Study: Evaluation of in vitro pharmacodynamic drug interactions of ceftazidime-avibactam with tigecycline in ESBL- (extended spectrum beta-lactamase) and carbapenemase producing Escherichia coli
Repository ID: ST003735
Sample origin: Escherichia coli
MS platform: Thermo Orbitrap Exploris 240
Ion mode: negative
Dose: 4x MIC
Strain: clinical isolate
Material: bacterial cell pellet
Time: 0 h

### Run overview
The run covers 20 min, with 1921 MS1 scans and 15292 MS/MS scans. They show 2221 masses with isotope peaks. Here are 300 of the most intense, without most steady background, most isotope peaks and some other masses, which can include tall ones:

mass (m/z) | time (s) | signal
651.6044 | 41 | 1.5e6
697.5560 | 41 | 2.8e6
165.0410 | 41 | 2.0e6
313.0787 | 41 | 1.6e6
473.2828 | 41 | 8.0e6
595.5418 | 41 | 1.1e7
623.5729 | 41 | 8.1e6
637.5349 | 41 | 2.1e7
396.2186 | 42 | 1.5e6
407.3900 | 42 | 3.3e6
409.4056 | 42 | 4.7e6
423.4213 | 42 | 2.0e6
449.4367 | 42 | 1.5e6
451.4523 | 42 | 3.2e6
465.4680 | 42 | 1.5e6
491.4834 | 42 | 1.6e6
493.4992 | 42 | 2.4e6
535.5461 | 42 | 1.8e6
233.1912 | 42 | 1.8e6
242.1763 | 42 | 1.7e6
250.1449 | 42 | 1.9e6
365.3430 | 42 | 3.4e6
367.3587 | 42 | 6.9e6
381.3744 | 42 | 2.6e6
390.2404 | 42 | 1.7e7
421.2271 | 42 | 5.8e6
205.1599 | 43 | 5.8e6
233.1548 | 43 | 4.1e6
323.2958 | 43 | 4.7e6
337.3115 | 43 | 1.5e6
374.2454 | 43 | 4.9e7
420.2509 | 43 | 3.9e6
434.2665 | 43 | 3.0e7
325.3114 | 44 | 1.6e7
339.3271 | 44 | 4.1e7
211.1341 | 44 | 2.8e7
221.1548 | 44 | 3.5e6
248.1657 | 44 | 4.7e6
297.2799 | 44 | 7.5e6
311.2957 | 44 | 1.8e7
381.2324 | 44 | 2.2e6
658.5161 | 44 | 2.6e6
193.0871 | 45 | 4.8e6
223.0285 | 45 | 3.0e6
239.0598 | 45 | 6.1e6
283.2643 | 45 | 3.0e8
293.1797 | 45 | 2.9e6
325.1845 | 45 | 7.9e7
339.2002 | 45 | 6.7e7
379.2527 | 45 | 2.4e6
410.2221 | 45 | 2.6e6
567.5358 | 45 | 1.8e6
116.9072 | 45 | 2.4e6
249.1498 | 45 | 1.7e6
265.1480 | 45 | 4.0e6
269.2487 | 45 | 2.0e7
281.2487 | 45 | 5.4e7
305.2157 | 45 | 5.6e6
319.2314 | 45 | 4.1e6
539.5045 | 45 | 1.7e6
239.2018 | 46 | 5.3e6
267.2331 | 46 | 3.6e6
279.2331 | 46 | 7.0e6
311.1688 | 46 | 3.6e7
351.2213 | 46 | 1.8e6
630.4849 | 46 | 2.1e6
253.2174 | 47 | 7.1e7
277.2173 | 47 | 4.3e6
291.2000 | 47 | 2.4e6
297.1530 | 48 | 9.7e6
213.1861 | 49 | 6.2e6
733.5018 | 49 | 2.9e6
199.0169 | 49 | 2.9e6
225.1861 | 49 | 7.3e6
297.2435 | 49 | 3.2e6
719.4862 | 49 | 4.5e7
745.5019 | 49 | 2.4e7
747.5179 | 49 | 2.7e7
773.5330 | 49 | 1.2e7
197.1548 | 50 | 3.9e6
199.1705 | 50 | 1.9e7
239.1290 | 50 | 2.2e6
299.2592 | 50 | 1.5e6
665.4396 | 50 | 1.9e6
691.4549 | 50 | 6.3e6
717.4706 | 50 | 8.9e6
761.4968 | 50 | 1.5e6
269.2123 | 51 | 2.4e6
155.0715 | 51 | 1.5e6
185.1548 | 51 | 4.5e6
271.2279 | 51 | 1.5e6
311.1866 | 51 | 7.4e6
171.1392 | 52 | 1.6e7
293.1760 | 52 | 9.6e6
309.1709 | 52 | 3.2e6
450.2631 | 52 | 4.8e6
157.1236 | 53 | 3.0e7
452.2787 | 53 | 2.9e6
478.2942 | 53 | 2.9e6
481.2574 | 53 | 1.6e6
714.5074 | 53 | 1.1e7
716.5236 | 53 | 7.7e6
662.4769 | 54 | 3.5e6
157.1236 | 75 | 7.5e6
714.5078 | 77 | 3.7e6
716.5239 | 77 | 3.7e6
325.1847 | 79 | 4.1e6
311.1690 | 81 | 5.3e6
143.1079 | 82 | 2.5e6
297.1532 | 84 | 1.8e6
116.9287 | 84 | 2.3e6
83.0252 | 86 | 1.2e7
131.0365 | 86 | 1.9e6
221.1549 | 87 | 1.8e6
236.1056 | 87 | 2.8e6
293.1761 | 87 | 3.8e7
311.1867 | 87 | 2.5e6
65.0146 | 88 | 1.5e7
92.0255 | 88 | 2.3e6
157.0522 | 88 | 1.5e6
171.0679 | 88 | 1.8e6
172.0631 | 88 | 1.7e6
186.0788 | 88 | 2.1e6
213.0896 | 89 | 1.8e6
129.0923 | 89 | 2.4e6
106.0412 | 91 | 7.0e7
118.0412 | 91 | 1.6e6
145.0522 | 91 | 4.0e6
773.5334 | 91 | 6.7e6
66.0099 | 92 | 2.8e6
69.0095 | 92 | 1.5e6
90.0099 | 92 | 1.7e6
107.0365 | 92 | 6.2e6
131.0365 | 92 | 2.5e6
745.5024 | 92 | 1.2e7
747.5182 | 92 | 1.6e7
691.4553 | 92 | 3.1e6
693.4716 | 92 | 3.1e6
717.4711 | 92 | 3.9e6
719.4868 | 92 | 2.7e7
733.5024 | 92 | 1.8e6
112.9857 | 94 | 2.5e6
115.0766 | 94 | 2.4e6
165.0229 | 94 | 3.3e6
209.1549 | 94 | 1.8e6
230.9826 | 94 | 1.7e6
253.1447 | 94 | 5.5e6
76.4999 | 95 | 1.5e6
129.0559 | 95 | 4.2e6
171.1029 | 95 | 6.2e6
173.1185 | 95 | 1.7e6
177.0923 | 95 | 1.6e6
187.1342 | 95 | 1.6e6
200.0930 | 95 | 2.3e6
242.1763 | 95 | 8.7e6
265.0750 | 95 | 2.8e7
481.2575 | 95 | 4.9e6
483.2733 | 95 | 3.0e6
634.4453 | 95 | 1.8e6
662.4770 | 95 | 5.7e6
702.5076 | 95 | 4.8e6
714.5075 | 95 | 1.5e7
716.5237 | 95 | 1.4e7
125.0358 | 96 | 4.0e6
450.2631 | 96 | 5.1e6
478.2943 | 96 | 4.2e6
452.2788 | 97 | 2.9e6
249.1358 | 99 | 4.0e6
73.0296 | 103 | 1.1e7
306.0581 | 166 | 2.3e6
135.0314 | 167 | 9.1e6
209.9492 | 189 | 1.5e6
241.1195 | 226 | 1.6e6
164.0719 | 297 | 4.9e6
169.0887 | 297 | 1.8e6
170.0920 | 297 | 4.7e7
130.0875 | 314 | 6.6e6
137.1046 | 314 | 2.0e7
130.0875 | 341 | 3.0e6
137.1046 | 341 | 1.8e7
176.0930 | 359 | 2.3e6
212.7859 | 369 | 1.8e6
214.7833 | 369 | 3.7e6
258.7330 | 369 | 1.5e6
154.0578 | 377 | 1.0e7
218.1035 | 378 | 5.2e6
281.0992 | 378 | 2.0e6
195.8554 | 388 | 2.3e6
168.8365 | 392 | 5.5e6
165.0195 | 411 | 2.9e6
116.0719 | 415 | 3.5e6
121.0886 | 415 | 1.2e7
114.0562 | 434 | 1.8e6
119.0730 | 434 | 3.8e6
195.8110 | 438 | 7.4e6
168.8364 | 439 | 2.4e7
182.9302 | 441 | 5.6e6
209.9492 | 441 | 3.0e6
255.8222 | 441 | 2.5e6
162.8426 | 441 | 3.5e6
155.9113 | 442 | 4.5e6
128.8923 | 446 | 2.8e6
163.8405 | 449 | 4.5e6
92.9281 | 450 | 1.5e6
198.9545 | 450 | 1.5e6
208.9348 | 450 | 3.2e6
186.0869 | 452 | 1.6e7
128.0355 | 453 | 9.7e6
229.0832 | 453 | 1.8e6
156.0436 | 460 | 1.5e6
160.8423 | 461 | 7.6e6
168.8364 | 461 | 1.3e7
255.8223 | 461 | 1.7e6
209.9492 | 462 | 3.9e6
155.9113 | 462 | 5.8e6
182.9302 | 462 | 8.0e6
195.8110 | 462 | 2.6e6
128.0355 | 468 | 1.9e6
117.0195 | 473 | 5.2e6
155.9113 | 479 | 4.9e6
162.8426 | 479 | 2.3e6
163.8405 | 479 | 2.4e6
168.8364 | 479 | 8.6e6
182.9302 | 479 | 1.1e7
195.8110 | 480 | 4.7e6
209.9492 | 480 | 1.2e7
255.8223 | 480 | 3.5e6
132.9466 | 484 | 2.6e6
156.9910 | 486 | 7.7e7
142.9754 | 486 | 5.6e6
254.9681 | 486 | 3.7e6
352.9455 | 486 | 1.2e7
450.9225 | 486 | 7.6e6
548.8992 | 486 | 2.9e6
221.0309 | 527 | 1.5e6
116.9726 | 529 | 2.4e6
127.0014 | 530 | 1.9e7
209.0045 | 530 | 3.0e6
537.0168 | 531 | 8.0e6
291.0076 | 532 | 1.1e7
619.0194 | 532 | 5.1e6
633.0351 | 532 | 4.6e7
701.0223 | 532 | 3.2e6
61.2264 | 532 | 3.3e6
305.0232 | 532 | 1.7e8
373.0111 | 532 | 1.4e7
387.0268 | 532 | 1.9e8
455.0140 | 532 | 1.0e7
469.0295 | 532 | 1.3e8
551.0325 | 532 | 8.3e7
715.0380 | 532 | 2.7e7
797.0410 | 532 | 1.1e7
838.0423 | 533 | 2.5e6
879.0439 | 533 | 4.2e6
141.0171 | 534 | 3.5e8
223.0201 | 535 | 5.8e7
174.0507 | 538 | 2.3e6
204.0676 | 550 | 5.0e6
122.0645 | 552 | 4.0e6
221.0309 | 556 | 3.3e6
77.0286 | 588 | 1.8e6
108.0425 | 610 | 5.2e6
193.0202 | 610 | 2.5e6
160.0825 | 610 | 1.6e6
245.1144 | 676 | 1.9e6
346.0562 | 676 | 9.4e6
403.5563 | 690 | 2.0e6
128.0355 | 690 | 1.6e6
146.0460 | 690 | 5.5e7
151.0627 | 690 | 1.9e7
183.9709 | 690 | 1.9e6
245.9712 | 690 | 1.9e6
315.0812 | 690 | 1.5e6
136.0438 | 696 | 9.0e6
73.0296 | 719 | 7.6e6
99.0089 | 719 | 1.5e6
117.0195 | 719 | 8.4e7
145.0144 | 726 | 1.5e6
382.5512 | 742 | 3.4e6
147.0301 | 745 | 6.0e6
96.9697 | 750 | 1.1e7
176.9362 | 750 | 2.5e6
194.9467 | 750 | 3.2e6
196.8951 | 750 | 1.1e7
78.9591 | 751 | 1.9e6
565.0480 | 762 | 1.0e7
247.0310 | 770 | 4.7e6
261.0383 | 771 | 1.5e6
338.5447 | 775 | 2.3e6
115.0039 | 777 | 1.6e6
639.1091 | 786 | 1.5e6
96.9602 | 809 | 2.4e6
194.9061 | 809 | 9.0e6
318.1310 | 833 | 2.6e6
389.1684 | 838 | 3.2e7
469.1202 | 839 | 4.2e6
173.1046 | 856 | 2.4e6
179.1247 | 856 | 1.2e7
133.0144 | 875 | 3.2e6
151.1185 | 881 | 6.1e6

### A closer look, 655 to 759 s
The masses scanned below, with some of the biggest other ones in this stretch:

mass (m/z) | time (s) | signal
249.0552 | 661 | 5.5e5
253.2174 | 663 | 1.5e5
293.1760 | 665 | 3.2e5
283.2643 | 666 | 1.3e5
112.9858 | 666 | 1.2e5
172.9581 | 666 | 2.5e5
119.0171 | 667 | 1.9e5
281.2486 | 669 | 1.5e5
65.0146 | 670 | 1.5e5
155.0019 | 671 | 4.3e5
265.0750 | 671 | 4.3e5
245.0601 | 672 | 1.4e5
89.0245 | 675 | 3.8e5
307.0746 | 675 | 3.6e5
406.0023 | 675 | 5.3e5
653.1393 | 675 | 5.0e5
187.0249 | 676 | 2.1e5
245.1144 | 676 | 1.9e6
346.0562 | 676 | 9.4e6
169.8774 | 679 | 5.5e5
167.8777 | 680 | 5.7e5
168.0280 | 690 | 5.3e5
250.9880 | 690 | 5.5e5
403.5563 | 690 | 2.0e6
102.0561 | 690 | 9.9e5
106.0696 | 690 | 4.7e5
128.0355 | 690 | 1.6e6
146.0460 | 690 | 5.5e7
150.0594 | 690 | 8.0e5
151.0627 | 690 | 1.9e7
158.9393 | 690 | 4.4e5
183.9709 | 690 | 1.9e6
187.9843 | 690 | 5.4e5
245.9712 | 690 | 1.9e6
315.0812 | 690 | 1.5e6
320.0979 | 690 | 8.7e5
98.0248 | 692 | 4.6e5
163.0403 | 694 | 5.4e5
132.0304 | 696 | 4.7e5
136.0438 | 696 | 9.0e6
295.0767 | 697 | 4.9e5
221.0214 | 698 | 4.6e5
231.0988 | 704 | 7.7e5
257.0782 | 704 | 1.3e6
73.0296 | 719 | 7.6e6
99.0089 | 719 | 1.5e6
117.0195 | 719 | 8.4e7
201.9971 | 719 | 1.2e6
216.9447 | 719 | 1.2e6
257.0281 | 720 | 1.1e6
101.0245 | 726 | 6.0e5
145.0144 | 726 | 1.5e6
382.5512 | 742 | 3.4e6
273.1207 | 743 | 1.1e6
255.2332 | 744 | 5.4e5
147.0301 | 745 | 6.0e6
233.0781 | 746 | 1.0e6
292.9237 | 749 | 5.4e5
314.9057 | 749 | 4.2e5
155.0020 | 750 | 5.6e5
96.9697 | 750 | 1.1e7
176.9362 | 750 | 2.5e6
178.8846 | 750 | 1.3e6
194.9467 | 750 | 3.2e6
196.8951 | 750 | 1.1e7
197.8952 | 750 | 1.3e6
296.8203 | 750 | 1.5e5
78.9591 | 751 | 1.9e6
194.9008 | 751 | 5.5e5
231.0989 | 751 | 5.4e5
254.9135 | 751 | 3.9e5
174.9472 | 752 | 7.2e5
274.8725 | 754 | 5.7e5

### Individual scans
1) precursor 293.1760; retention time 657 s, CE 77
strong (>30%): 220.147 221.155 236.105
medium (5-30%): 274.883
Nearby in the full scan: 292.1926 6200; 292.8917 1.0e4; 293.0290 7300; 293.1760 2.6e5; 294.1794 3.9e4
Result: C17H25O4-; most likely C17H26O4 as [M-H]-. No structure assigned. Confidence 0.97.
Ranked candidates for C17H26O4 [M-H]-:
- CC(C)(C)C1=CC(O)(CCC(=O)O)C=C(C(C)(C)C)C1=O (36%)
- CCOC(=O)C1=CC(O)(C(C)(C)C)C(=O)C(C(C)(C)C)=C1 (4%)
- (3,5-ditert-butyl-4-hydroxyphenyl) 3-hydroxypropanoate, CC(C)(C)c1cc(OC(=O)CCO)cc(C(C)(C)C)c1O (4%)
- not listed (56%)
Peak assignments:
- 220.147 = C14H20O2-•
- 221.155 = C14H21O2- (C3H4O2 lost)
- 236.105 = C13H16O4-•

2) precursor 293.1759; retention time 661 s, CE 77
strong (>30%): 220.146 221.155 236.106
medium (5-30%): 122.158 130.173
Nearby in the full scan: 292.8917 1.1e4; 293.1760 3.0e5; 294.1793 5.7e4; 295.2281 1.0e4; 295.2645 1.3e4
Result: The ion is C17H25O4-. Confidence 1.00. Likely class: Prenol lipids.
Peak assignments:
- 220.146 = C14H20O2-•
- 221.155 = C14H21O2- (C3H4O2 lost)
- 236.106 = C13H16O4-•

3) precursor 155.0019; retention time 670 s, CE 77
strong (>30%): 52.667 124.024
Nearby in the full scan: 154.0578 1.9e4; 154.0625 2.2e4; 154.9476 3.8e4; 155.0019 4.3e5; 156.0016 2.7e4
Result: Ion formula probably C3H7O5S-. A better scan would help confirm this.

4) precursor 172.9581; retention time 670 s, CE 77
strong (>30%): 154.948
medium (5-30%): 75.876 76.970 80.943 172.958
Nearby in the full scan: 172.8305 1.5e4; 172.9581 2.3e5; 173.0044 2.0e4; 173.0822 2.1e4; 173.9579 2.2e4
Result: Ion formula probably C2H5O5S2-. A better scan would help confirm this. Confidence 0.87.
Peak assignments:
- 76.970 = CHO2S- (CH4O3S lost)
- 154.948 = C2H3O4S2- (H2O lost)
- 172.958 = C2H5O5S2- (precursor)

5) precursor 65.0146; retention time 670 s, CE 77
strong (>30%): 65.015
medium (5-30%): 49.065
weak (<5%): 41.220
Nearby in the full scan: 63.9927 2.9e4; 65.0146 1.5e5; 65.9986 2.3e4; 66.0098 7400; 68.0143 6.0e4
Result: The ion is C3HN2-. Another ion of the same compound would help confirm this.

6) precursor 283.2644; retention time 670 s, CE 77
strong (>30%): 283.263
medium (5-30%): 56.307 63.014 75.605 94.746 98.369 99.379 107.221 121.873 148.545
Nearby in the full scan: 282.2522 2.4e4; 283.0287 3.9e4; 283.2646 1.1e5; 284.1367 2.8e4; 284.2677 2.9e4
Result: The ion is C18H35O2-. A better scan would help confirm this. Some main peaks are unassigned, so the spectrum may be mixed.

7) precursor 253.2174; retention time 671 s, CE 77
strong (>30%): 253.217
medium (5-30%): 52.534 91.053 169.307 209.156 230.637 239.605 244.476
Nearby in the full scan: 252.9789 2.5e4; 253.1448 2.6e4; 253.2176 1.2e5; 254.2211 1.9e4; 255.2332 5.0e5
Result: The ion is C16H29O2-. A better scan would help confirm this.

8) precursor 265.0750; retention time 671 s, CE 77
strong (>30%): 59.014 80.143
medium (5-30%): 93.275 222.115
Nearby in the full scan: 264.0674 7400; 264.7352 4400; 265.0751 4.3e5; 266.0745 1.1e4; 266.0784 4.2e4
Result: The ion is C10H17O6S-. A better scan would help confirm this. Confidence 0.91.
Peak assignments:
- 59.014 = C2H3O2-

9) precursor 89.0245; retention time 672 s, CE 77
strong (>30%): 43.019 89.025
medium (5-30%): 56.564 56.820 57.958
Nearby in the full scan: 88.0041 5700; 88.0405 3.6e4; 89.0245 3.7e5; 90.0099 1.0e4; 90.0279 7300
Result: The ion is C3H5O3-. A better scan would help confirm this. Confidence 0.98.
Peak assignments:
- 43.019 = C2H3O- (CH2O2 lost)
- 89.025 = C3H5O3- (precursor)

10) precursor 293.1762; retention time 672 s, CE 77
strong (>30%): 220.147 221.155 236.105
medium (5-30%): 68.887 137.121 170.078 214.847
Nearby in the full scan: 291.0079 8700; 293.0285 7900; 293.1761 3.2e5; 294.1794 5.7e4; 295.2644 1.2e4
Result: Ranked ion formulas (unconfirmed): C17H25O4- 0.86. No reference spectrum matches.

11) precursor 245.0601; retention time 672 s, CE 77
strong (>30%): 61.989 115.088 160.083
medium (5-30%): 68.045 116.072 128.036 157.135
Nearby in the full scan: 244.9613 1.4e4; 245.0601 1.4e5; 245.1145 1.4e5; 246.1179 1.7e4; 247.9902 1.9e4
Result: No formula scored well. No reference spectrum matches. The spectrum may be mixed.

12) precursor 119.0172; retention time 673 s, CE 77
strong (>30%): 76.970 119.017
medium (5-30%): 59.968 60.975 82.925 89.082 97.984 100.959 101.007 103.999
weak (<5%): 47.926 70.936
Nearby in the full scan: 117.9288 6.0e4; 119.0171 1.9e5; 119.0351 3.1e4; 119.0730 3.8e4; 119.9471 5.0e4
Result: Ion formula probably C4H7O2S-. Confidence 0.51. Likely class: Sulfonyls.
Peak assignments:
- 60.975 = CHOS- (C3H6O lost)
- 76.970 = CHO2S- (C3H6 lost)
- 101.007 = C4H5OS- (H2O lost)
- 119.017 = C4H7O2S- (precursor)

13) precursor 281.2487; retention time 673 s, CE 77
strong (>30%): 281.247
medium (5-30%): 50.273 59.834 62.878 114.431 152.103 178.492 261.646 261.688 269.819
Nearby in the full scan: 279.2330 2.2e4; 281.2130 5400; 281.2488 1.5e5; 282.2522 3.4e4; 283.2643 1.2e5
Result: The ion is C18H33O2-. A better scan would help confirm this. Some main peaks are unassigned, so the spectrum may be mixed.

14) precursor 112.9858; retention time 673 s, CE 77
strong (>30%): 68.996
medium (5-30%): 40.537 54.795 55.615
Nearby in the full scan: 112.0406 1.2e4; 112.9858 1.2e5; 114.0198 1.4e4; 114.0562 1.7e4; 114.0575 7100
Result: Likely Trifluoroacetic acid, O=C(O)C(F)(F)F (C2HF3O2, [M-H]-). Confidence 0.77. Likely class: Carboxylic acids and derivatives. A better scan would help confirm this.
Ranked candidates for C2HF3O2 [M-H]-:
- Trifluoroacetic acid, O=C(O)C(F)(F)F (77%)
- not listed (23%)
Peak assignments:
- 68.996 = CF3- (CO2 lost)

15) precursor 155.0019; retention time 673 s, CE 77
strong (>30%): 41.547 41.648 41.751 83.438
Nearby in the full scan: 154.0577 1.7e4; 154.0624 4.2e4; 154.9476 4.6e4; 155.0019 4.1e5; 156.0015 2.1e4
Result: Ion formula probably C3H7O5S-. A better scan would help confirm this. Some main peaks are unassigned, so the spectrum may be mixed.

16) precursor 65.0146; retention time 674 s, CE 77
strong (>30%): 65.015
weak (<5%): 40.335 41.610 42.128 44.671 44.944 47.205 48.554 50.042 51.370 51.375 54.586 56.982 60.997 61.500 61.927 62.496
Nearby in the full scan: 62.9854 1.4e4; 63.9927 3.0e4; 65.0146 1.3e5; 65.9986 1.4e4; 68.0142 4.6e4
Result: C3HN2-; most likely C3H2N2 as [M-H]-. No structure assigned.

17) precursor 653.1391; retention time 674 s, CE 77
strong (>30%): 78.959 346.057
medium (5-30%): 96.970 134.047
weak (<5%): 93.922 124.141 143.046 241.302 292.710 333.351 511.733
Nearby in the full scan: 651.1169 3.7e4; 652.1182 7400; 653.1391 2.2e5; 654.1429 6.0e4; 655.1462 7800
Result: No formula scored well. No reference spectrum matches.

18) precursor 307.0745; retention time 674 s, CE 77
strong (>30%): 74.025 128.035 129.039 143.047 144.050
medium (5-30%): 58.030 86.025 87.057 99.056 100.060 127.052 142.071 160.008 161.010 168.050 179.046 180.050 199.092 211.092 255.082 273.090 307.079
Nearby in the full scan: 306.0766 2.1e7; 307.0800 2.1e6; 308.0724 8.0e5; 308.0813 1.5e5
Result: No formula scored well. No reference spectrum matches. The spectrum may be mixed.

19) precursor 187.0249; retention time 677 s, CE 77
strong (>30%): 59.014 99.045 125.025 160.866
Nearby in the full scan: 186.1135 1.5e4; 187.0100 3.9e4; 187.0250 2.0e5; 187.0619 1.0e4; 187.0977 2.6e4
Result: The ion is C7H7O6-. Confidence 1.00.
Peak assignments:
- 59.014 = C2H3O2-
- 99.045 = C5H7O2- (C2O4 lost)
- 125.025 = C6H5O3- (CH2O3 lost)

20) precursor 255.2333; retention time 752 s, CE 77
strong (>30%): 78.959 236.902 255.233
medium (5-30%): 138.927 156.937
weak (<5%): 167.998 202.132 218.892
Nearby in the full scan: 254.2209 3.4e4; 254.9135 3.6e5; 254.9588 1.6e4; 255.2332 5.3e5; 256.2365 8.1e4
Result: Ion formula probably C16H31O2-.

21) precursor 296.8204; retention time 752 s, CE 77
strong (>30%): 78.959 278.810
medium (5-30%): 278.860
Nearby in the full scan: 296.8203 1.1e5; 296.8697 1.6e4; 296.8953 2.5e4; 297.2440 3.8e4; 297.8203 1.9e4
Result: Reads as inorganic or metal-containing ion. Confidence 0.80.

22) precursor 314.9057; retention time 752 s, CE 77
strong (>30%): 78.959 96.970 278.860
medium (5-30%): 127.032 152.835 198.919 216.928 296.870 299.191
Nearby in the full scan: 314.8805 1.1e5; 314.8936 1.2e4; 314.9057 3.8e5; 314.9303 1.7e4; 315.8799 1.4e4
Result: Reads as inorganic or metal-containing ion. Confidence 0.80.

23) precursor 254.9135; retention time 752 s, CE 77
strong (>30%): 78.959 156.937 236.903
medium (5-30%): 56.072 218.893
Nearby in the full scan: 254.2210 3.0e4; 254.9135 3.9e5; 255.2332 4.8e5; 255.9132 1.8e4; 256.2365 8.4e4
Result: Reads as inorganic or metal-containing ion. Confidence 0.80. The spectrum may be mixed.

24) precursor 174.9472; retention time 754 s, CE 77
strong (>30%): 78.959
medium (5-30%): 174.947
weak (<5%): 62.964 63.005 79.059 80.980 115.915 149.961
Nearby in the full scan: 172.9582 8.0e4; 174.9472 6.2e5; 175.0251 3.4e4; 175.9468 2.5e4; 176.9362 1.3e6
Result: Ion formula probably CH4O6PS-. Confidence 0.50.
Ranked candidates for CH5O6PS [M-H]-:
- methoxysulfonylphosphonic acid, COS(=O)(=O)P(=O)(O)O (6%)
- O=S(O)COP(=O)(O)O (in silico) (5%)
- phosphono methanesulfonate, CS(=O)(=O)OP(=O)(O)O (4%)
- not listed (85%)
Peak assignments:
- 78.959 = O3P- (CH4O3S lost)
- 174.947 = CH4O6PS- (precursor)

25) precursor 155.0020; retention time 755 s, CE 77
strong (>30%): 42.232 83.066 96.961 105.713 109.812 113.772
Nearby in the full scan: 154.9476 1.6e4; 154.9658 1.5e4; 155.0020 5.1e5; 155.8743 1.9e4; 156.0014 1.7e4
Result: Ion formula probably C3H7O5S-. A better scan would help confirm this. Some main peaks are unassigned, so the spectrum may be mixed.

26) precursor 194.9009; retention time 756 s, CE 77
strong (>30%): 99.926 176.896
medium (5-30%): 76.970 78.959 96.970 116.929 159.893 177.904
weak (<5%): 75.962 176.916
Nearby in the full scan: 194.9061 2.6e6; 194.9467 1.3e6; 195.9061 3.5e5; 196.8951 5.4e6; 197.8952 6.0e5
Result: Reads as inorganic or metal-containing ion. Confidence 0.80. The spectrum may be mixed.

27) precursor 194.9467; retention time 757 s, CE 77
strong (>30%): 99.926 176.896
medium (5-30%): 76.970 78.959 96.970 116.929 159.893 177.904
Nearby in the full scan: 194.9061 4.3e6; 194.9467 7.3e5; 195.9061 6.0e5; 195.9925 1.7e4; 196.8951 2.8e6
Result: Reads as inorganic or metal-containing ion. Confidence 0.80. The spectrum may be mixed.

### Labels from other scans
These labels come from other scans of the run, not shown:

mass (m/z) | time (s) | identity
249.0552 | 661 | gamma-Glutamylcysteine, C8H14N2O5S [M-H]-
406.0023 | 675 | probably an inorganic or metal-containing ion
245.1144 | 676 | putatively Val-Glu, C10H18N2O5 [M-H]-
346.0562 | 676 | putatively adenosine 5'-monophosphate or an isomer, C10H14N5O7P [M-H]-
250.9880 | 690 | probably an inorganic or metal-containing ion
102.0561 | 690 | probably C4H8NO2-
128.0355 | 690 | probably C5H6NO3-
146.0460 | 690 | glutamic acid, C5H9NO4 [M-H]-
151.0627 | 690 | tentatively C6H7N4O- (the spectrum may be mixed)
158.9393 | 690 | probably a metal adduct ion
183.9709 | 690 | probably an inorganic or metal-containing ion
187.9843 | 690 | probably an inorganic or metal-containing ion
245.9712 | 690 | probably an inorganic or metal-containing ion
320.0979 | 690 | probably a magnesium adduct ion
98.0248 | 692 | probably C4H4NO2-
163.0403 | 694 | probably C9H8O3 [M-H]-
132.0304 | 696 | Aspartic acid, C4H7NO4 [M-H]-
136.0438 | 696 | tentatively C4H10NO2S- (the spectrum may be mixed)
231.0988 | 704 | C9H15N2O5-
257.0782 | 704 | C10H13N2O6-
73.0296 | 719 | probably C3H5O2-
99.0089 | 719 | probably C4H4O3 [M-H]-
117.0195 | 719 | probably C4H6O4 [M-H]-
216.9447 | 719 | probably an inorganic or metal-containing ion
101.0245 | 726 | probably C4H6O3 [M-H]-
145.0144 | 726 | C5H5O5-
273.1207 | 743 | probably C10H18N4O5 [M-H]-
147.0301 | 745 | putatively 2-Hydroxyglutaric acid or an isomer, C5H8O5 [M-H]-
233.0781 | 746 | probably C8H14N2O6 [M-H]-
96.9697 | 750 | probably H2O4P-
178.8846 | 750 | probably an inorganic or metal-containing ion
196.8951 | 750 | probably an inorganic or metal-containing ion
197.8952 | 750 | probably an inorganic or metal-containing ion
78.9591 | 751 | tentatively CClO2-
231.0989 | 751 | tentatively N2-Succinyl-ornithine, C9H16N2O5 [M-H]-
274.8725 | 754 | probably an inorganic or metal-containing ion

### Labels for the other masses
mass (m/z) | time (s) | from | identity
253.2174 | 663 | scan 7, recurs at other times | probably C16H29O2- (perhaps background, or a peak's tail)
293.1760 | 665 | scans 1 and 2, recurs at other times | probably C17H26O4 [M-H]- (perhaps background, or a peak's tail)
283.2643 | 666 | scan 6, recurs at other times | probably C18H35O2- (the spectrum may be mixed) (perhaps background, or a peak's tail)
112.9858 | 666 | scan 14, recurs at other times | likely Trifluoroacetic acid, C2HF3O2 [M-H]-, usually a lab contaminant (perhaps background, or a peak's tail)
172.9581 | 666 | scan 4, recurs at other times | tentatively C2H5O5S2- (perhaps background, or a peak's tail)
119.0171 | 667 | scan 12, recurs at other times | tentatively C4H7O2S- (perhaps background, or a peak's tail)
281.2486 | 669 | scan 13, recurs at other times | probably C18H33O2- (the spectrum may be mixed) (perhaps background, or a peak's tail)
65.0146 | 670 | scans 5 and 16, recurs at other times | probably C3H2N2 [M-H]- (perhaps background, or a peak's tail)
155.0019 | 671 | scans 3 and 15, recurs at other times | tentatively C3H7O5S- (perhaps background, or a peak's tail)
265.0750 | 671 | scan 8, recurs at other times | probably C10H17O6S- (perhaps background, or a peak's tail)
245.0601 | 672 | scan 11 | no label
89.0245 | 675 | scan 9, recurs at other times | probably C3H5O3- (perhaps background, or a peak's tail)
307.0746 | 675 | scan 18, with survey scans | probably an isotope peak of 306.0766
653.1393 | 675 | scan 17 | no label
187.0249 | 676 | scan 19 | C7H7O6-
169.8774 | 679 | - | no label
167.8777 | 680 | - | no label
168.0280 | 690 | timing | probably [M+Na-2H]- of the molecule that gives 146.0460 (glutamic acid)
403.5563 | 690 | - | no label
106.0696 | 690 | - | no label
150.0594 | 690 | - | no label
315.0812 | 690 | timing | probably [2M+Na-2H]- of the molecule that gives 146.0460 (glutamic acid)
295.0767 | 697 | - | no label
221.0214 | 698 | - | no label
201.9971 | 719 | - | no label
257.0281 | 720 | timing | probably [2M+Na-2H]- of the molecule that gives 117.0195 (C4H6O4)
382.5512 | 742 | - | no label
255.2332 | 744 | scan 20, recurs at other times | tentatively C16H31O2- (perhaps background, or a peak's tail)
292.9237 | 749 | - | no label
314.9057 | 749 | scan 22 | probably an inorganic or metal-containing ion
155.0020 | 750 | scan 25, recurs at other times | tentatively C3H7O5S- (the spectrum may be mixed) (perhaps background, or a peak's tail)
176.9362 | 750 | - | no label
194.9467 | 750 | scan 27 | probably an inorganic or metal-containing ion
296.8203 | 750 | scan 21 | probably an inorganic or metal-containing ion
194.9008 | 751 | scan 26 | probably an inorganic or metal-containing ion
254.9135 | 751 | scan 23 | probably an inorganic or metal-containing ion
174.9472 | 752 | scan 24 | tentatively CH4O6PS-

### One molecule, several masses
- At 690 s, 3 masses probably come from one molecule, glutamic acid (C5H9NO4): 146.0460 [M-H]-, 168.0280 [M+Na-2H]- and 315.0812 [2M+Na-2H]-.
- At 719 s, 2 masses probably come from one molecule, C4H6O4: 117.0195 [M-H]- and 257.0281 [2M+Na-2H]-.